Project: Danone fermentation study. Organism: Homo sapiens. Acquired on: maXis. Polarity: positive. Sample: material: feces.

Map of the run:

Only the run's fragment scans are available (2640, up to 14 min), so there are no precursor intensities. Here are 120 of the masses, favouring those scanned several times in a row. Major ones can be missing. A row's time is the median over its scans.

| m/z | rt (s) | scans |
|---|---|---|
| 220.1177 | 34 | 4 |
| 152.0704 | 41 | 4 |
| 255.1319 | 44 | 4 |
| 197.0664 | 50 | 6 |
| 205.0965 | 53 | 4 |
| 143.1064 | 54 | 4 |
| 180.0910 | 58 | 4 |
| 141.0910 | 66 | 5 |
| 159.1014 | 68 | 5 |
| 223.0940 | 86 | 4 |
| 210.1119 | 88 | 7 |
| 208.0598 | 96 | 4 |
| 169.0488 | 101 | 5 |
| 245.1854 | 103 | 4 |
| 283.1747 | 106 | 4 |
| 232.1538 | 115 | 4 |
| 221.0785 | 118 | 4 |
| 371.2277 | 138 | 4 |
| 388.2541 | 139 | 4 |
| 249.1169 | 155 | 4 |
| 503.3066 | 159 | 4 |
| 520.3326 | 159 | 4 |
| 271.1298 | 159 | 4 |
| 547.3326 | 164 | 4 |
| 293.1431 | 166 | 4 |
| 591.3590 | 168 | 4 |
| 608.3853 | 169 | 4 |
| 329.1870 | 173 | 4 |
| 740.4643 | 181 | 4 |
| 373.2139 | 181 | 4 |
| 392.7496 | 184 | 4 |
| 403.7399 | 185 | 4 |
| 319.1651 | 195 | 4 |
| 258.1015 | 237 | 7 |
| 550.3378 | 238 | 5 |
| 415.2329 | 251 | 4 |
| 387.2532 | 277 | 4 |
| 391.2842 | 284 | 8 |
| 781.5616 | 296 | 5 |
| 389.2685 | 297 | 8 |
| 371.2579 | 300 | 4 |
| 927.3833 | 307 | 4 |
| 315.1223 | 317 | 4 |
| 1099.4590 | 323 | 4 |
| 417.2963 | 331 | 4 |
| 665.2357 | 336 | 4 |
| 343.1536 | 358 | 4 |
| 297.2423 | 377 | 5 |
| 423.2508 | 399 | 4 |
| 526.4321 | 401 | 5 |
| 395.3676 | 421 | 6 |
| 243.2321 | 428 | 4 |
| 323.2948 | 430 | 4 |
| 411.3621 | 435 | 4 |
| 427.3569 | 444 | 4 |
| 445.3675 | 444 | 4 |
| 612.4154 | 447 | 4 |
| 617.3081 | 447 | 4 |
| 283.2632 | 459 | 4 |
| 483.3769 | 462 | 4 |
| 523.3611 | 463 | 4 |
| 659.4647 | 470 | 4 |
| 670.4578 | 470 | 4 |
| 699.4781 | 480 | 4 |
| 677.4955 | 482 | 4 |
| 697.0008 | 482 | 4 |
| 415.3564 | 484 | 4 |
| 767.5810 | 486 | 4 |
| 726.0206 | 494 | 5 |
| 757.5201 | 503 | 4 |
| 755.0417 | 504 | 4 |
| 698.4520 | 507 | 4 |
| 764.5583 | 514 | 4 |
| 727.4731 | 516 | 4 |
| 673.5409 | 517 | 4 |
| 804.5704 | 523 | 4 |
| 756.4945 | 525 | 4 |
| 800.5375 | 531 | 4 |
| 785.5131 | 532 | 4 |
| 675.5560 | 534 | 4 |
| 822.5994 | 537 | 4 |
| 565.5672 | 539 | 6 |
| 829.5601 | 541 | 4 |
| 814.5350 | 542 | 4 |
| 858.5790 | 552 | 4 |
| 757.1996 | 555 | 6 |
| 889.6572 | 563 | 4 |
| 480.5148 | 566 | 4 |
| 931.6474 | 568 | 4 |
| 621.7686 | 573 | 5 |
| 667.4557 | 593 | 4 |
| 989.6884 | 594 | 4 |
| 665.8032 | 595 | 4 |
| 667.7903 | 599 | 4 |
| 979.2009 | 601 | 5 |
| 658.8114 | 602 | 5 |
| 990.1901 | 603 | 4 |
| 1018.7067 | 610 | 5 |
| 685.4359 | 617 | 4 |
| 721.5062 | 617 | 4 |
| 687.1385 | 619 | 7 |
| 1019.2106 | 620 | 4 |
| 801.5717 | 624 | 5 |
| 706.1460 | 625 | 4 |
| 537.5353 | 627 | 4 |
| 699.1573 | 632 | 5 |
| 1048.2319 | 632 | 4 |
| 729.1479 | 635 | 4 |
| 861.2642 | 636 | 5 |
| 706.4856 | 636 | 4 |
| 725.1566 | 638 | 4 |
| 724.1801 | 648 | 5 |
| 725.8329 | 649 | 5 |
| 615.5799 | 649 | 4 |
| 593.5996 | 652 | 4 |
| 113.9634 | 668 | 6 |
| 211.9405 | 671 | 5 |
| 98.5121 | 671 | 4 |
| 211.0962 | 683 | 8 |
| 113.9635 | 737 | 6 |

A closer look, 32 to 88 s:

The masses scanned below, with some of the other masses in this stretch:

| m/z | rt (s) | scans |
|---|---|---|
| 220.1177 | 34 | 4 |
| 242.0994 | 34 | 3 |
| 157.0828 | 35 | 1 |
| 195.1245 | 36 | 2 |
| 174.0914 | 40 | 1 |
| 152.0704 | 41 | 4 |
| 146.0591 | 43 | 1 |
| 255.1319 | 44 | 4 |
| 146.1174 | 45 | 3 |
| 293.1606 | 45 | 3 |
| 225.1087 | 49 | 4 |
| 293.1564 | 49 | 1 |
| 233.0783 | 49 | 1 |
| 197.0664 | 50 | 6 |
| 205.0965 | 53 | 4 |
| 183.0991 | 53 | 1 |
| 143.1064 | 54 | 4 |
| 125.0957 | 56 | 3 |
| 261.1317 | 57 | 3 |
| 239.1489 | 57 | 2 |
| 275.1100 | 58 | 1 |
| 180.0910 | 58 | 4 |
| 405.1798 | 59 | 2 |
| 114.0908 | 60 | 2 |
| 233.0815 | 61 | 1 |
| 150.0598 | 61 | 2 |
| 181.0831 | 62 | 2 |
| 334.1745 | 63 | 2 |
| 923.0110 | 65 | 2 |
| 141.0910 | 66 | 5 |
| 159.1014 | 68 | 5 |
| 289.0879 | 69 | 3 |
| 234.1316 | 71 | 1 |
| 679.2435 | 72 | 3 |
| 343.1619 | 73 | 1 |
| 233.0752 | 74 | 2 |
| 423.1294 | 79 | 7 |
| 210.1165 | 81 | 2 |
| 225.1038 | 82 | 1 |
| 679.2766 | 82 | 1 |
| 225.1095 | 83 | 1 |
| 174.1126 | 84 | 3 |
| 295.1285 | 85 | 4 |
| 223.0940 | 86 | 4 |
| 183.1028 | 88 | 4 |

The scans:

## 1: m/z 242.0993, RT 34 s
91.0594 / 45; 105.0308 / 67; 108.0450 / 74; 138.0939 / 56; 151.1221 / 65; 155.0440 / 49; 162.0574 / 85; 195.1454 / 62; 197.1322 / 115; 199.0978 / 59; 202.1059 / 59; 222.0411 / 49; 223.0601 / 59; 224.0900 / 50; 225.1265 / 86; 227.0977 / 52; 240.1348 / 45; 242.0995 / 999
Ion formula C9H17NNaO5+; adduct and structure open. This ion alone may not settle the call.

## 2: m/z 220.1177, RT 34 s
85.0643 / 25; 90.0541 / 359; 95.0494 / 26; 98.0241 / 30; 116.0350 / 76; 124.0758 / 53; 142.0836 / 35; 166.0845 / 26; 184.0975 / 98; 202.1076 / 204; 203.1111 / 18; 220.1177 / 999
Putatively pantothenic acid (C9H17NO5, [M+H]+): CC(C)(CO)C(O)C(=O)NCCC(=O)O.
Assigned peaks: 220.1177: C9H18NO5+ (precursor); 202.1076: C9H16NO4+; 184.0975: C9H14NO3+; 124.0758: C7H10NO+; 116.0350: C4H6NO3+; 98.0241: C4H4NO2+; 95.0494: C6H7O+; 90.0541: C3H8NO2+; 85.0643: C5H9O+

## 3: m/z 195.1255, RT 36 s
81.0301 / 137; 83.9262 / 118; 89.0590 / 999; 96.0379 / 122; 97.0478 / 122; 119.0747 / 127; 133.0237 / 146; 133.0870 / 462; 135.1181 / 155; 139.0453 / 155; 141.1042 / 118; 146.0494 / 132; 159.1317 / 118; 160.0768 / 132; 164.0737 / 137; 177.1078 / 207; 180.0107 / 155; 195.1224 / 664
No annotation.

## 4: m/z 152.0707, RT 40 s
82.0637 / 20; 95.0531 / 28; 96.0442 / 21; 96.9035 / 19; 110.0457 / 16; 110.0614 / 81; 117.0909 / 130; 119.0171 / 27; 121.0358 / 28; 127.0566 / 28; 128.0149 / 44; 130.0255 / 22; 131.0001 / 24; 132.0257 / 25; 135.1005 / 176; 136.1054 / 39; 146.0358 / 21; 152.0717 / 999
Likely formula C8H9NO2 ([M+H]+, ion C8H10NO2+).

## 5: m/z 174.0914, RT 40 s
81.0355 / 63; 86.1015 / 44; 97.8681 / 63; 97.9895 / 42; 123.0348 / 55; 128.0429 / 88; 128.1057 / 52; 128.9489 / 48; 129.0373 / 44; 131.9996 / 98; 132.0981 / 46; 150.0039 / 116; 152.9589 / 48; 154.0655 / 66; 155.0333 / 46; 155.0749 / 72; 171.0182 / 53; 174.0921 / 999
Tentative composition C11H12NO+.

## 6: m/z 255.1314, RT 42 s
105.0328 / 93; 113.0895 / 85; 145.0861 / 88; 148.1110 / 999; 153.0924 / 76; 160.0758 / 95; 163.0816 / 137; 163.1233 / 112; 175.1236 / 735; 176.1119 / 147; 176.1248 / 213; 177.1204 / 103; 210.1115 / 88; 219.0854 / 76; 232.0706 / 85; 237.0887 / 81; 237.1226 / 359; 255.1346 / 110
Tentative composition C10H20N2NaO4+. This ion alone may not settle the call.

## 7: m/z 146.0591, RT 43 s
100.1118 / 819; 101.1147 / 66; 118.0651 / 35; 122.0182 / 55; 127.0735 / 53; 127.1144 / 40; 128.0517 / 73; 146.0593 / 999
Tentative composition C9H8NO+. This scan alone may not settle the call.

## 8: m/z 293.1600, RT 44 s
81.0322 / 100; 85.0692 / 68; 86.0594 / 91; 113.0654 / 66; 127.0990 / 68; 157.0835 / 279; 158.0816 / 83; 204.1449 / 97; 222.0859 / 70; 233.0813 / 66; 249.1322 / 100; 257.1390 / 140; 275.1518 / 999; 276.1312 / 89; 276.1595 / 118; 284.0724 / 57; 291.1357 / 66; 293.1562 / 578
Losses from the precursor: 2 H2O to 257.1390. Small ions: 158.0816 C7H12NO3+, 86.0594 C4H8NO+.

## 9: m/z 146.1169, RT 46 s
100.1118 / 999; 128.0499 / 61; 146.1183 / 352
Ion formula C7H16NO2+; adduct and structure open. This scan alone may not settle the call.
Assigned peaks: 146.1183: C7H16NO2+ (precursor); 100.1118: C6H14N+

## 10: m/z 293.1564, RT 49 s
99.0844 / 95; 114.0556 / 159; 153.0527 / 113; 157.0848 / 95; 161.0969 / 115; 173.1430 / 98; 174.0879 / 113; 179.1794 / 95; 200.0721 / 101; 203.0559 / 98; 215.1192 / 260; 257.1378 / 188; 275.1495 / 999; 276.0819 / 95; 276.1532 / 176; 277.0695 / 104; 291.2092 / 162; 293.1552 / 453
Unassigned.

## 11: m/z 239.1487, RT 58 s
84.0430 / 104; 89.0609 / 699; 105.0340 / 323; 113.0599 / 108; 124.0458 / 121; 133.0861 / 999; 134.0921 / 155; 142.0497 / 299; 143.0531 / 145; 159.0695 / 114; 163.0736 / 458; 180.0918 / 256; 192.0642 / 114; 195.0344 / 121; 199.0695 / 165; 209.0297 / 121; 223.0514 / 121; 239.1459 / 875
Small ions: 133.0861 C6H13O3+. Possible markers: 133.0861 (polyethylene glycol unit).

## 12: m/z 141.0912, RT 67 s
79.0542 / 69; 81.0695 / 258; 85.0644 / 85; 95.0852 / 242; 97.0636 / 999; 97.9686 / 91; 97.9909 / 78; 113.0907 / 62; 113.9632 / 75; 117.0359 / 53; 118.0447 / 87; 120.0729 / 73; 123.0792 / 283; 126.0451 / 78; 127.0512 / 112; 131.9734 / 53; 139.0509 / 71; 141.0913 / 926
Ion formula C8H13O2+; adduct and structure open.

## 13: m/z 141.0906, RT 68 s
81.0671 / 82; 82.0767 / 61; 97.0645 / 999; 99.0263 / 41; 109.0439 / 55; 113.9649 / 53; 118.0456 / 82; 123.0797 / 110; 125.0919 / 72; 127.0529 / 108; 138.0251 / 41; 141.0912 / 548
Ion formula C8H13O2+; adduct and structure open. This scan alone may not settle the call.
Assigned peaks: 141.0912: C8H13O2+ (precursor); 123.0797: C8H11O+; 97.0645: C6H9O+

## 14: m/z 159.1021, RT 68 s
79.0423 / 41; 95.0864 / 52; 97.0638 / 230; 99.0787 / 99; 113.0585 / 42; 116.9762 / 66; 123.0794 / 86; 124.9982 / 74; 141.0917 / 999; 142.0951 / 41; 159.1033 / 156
Likely formula C8H14O3 ([M+H]+, ion C8H15O3+). This scan alone may not settle the call.
Assigned peaks: 141.0917: C8H13O2+; 123.0794: C8H11O+; 97.0638: C6H9O+

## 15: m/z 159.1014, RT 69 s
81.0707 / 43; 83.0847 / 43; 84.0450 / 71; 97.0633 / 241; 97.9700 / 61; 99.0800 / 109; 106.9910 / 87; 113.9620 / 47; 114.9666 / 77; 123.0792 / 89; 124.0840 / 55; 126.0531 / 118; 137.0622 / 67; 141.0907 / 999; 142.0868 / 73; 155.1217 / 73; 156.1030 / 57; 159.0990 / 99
Likely formula C8H14O3 ([M+H]+, ion C8H15O3+). This scan alone may not settle the call.
Assigned peaks: 141.0907: C8H13O2+; 99.0800: C6H11O+; 83.0847: C6H11+; 81.0707: C6H9+

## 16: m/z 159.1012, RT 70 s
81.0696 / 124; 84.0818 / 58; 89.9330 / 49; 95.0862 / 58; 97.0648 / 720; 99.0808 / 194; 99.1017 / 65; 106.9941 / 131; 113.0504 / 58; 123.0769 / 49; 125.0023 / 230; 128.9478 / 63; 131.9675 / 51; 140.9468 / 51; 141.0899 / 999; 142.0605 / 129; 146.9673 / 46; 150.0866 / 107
Likely formula C8H14O3 ([M+H]+, ion C8H15O3+). This scan alone may not settle the call.
Assigned peaks: 141.0899: C8H13O2+; 99.0808: C6H11O+; 97.0648: C6H9O+; 95.0862: C7H11+; 81.0696: C6H9+

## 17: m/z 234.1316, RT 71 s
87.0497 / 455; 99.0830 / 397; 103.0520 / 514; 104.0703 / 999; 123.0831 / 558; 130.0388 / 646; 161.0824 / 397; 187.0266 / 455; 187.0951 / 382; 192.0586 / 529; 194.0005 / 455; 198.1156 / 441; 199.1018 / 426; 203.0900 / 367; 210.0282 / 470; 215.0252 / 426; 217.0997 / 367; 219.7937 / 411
Losses from the precursor: CH5N to 203.0900. Small ions: 104.0703 C4H10NO2+.

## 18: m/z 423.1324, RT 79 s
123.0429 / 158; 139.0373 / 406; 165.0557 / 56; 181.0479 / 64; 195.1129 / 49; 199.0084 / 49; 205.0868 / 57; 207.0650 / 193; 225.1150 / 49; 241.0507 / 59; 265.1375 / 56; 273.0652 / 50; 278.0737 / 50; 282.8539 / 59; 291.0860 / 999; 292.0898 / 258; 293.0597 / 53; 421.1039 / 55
Ranked ion formulas (unconfirmed): C18H23N4O6S+, score 0.28.

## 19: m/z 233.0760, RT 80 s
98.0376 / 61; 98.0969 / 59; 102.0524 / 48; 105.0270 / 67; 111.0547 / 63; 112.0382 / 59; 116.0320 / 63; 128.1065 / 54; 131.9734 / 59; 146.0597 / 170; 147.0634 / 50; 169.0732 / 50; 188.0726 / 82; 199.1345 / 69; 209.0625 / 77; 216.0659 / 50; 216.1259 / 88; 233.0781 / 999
Small ions: 111.0547 C5H7N2O+.

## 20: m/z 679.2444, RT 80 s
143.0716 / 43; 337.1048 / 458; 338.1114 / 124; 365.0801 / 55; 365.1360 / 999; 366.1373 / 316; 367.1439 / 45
Likely formula C35H34N8O5S ([M+H]+, ion C35H35N8O5S+). This scan alone may not settle the call.
Structure candidates for C35H34N8O5S [M+H]+, most likely first: [C-]#[N+]C(=Cc1cc2c(s1)-c1ccc(N(C)CCOC(=O)NCc3ccc(COc4nc(N)nc5nc[nH]c45)cc3)cc1C2(C)C)C(=O)OC 0.22; COC(=O)C(C#N)=Cc1cc2c(s1)-c1ccc(N(C)CCOC(=O)NCc3ccc(COc4nc(N)nc5nc[nH]c45)cc3)cc1C2(C)C 0.08; something else 0.70

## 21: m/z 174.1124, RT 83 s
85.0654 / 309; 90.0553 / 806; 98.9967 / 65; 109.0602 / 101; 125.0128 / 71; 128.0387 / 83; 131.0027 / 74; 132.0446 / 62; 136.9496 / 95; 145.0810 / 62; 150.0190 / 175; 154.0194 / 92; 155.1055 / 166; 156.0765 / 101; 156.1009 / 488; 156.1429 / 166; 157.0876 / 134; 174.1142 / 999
Ranked ion formulas (unconfirmed): C8H16NO3+, score 0.61. The first would be C8H15NO3 as [M+H]+. If C8H16NO3+: peaks explained: 156.1009 C8H14NO2+, 90.0553 C3H8NO2+, 85.0654 C5H9O+. Losses from the precursor: H2O to 156.1009.

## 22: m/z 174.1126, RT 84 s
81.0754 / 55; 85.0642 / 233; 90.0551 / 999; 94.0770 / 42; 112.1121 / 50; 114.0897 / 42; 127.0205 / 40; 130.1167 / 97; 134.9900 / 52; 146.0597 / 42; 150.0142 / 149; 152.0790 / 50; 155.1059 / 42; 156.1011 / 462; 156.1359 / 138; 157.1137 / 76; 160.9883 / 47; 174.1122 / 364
Likely formula C8H15NO3 ([M+H]+, ion C8H16NO3+). This scan alone may not settle the call.
Assigned peaks: 174.1122: C8H16NO3+ (precursor); 156.1011: C8H14NO2+; 112.1121: C7H14N+; 90.0551: C3H8NO2+; 85.0642: C5H9O+

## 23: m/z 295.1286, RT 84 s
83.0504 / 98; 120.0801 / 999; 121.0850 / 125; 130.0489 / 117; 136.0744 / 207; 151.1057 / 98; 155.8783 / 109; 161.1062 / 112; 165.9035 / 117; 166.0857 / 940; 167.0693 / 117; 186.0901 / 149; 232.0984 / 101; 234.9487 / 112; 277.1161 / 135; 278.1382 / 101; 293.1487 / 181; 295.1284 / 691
[M+H]+ of C14H18N2O5; best candidate, uncertain: Glutamylphenylalanine, NC(CCC(=O)NC(Cc1ccccc1)C(=O)O)C(=O)O.
Structure candidates for C14H18N2O5 [M+H]+, most likely first: Glutamylphenylalanine, NC(CCC(=O)NC(Cc1ccccc1)C(=O)O)C(=O)O 0.58; something else 0.42
Assigned peaks: 295.1284: C14H19N2O5+ (precursor); 167.0693: C9H11O3+; 166.0857: C9H12NO2+; 161.1062: C10H13N2+; 130.0489: C5H8NO3+; 120.0801: C8H10N+

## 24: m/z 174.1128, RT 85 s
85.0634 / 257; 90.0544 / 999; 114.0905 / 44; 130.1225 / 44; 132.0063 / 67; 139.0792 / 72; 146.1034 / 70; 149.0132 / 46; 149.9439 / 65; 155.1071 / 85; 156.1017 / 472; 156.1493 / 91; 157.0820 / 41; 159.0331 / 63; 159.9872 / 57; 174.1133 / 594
Likely formula C8H15NO3 ([M+H]+, ion C8H16NO3+). This scan alone may not settle the call.
Assigned peaks: 174.1133: C8H16NO3+ (precursor); 156.1017: C8H14NO2+; 130.1225: C7H16NO+; 114.0905: C6H12NO+; 90.0544: C3H8NO2+

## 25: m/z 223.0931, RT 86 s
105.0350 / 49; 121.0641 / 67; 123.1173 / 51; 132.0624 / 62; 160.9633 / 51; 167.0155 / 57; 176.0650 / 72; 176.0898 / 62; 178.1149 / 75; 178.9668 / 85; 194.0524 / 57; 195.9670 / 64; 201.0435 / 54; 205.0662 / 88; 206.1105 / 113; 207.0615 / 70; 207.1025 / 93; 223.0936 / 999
Tentative composition C10H16NaO4+. This scan alone may not settle the call.

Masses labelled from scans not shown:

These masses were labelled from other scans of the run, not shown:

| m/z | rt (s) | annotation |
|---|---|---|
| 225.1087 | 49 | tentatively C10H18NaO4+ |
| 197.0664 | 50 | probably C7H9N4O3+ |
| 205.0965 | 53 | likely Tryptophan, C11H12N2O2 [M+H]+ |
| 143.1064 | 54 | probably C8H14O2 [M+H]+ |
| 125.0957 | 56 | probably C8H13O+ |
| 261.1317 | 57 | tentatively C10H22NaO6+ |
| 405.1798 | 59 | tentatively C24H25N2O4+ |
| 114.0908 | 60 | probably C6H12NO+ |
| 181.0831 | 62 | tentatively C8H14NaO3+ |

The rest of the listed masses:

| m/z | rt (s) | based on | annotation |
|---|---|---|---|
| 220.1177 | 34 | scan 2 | putatively pantothenic acid, C9H17NO5 [M+H]+ |
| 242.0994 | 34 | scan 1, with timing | probably [M+Na]+ of the molecule that gives 220.1177 (putatively pantothenic acid) |
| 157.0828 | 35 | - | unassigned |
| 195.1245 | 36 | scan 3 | unassigned |
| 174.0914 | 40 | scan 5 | tentatively C11H12NO+ |
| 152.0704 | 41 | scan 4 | probably C8H9NO2 [M+H]+ |
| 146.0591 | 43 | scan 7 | tentatively C9H8NO+ |
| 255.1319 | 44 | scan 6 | tentatively C10H20N2NaO4+ |
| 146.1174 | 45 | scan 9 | probably C7H16NO2+ |
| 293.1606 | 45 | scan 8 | unassigned |
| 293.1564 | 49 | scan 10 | unassigned |
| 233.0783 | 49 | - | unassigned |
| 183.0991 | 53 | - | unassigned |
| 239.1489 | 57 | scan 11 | unassigned |
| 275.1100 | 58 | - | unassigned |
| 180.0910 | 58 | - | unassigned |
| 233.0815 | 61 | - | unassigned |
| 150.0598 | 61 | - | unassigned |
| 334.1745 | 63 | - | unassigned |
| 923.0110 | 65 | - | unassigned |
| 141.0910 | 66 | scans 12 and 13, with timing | probably [M+H-H2O]+ of the molecule that gives 159.1014 (C8H14O3) |
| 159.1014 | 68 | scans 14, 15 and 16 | probably C8H14O3 [M+H]+ |
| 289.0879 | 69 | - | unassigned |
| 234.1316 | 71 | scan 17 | unassigned |
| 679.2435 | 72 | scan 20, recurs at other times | probably C35H34N8O5S [M+H]+ (perhaps background, or a peak's tail) |
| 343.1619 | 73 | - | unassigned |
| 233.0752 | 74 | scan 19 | unassigned |
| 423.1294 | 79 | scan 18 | unassigned |
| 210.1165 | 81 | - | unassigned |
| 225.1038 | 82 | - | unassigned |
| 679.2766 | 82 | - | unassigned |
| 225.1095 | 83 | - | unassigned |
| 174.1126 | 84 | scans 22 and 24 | probably C8H15NO3 [M+H]+ |
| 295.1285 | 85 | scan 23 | tentatively Glutamylphenylalanine, C14H18N2O5 [M+H]+ |
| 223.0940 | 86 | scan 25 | tentatively C10H16NaO4+ |
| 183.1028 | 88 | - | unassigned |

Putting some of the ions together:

- At 34 s, 2 masses probably come from one molecule, putatively pantothenic acid (C9H17NO5): 220.1177 [M+H]+ and 242.0994 [M+Na]+.
- At 68 s, 2 masses probably come from one molecule, C8H14O3: 159.1014 [M+H]+ and 141.0910 [M+H-H2O]+.